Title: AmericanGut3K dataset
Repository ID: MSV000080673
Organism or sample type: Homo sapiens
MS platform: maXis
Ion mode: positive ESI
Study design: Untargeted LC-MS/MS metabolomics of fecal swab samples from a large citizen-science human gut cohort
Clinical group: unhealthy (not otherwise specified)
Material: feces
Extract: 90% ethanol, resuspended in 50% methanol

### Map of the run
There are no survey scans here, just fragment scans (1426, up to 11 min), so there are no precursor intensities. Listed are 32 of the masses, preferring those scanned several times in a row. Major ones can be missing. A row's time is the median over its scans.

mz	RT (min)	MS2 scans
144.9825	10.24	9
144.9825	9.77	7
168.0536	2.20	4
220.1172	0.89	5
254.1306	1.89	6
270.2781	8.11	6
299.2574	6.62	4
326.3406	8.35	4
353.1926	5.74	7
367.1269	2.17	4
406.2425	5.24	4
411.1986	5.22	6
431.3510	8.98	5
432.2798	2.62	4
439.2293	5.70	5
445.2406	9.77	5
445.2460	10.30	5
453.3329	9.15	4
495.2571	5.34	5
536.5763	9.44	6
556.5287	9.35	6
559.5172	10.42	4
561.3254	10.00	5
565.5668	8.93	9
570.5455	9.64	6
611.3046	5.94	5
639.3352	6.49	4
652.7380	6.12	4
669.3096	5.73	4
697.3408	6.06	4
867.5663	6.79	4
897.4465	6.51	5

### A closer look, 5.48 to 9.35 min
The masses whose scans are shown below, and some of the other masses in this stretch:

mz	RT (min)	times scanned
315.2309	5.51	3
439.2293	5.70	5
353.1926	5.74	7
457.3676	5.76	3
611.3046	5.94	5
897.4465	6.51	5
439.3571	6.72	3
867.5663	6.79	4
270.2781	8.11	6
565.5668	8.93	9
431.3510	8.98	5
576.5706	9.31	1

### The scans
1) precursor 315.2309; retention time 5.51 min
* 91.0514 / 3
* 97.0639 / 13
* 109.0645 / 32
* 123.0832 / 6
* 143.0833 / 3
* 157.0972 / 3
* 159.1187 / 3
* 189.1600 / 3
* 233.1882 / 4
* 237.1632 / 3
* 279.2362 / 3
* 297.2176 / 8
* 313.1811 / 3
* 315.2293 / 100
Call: Composition C21H31O2+; not identified further. (p = 1.00). Class: Steroids and steroid derivatives.
Possible structures for C21H30O2 [M+H]+ (probability): progesterone, CC(=O)C1CCC2C3CCC4=CC(=O)CCC4(C)C3CCC12C 0.12; CC1C=CC2C3CCC4=CC(=O)CCC4(C)C3CCC2(C)C1O 0.06; CCC12CCC3C(CCC4=CC(=O)CCC43C)C1C=CCC2O 0.05; C=COC1CCC2C3CCC4=CC(=O)CCC4(C)C3CCC12C 0.04; not listed 0.73
Fragment ions: 97.0639 C6H9O+; 109.0645 C7H9O+; 233.1882 C16H25O+ (loss of C5H6O); 237.1632 C18H21+; 315.2293 precursor

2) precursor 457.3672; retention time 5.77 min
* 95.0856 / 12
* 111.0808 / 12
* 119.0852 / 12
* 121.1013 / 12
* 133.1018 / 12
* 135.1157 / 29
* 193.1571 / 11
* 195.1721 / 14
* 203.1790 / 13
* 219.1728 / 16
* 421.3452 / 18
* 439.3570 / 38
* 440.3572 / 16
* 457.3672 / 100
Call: Composition C30H49O3+; not identified further. (p = 1.00).
Fragment ions: 95.0856 C7H11+; 111.0808 C7H11O+; 119.0852 C9H11+; 121.1013 C9H13+; 133.1018 C10H13+; 135.1157 C10H15+; 193.1571 C13H21O+; 203.1790 C15H23+; 219.1728 C15H23O+; 421.3452 C30H45O+ (loss of 2 H2O); 439.3570 C30H47O2+ (loss of H2O); 457.3672 precursor

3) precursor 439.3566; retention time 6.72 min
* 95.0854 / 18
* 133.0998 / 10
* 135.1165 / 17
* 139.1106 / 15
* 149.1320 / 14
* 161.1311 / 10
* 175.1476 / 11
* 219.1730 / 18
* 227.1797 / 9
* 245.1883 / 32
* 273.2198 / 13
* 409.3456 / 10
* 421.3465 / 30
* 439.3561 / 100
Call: Composition C30H47O2+; not identified further. (p = 1.00).
Fragment ions: 95.0854 C7H11+; 135.1165 C10H15+; 139.1106 C9H15O+; 149.1320 C11H17+; 161.1311 C12H17+; 175.1476 C13H19+; 219.1730 C15H23O+; 227.1797 C17H23+; 245.1883 C17H25O+; 273.2198 C19H29O+; 409.3456 C29H45O+ (loss of CH2O); 421.3465 C30H45O+ (loss of H2O); 439.3561 precursor

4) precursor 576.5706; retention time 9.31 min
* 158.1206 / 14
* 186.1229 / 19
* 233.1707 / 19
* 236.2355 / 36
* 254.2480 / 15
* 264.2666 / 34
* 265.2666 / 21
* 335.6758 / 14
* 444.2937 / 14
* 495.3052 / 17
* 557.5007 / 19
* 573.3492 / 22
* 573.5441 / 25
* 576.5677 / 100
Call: Lipid: Cer 38:1;O2 (C38H75NO3, [M+H-H2O]+).
Fragment ions: 236.2355 C16H30N+; 254.2480 C16H32NO+; 264.2666 C18H34N+; 576.5677 precursor

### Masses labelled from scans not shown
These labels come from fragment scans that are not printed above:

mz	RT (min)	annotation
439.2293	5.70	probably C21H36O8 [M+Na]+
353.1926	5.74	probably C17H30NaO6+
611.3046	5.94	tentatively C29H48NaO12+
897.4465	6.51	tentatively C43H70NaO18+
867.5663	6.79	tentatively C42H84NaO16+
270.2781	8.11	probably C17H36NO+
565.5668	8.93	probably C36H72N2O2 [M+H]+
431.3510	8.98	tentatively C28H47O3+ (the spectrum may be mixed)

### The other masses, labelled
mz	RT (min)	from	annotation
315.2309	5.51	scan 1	C21H31O2+
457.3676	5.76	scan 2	C30H49O3+
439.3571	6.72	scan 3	C30H47O2+
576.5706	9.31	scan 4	Cer 38:1;O2, C38H75NO3 [M+H-H2O]+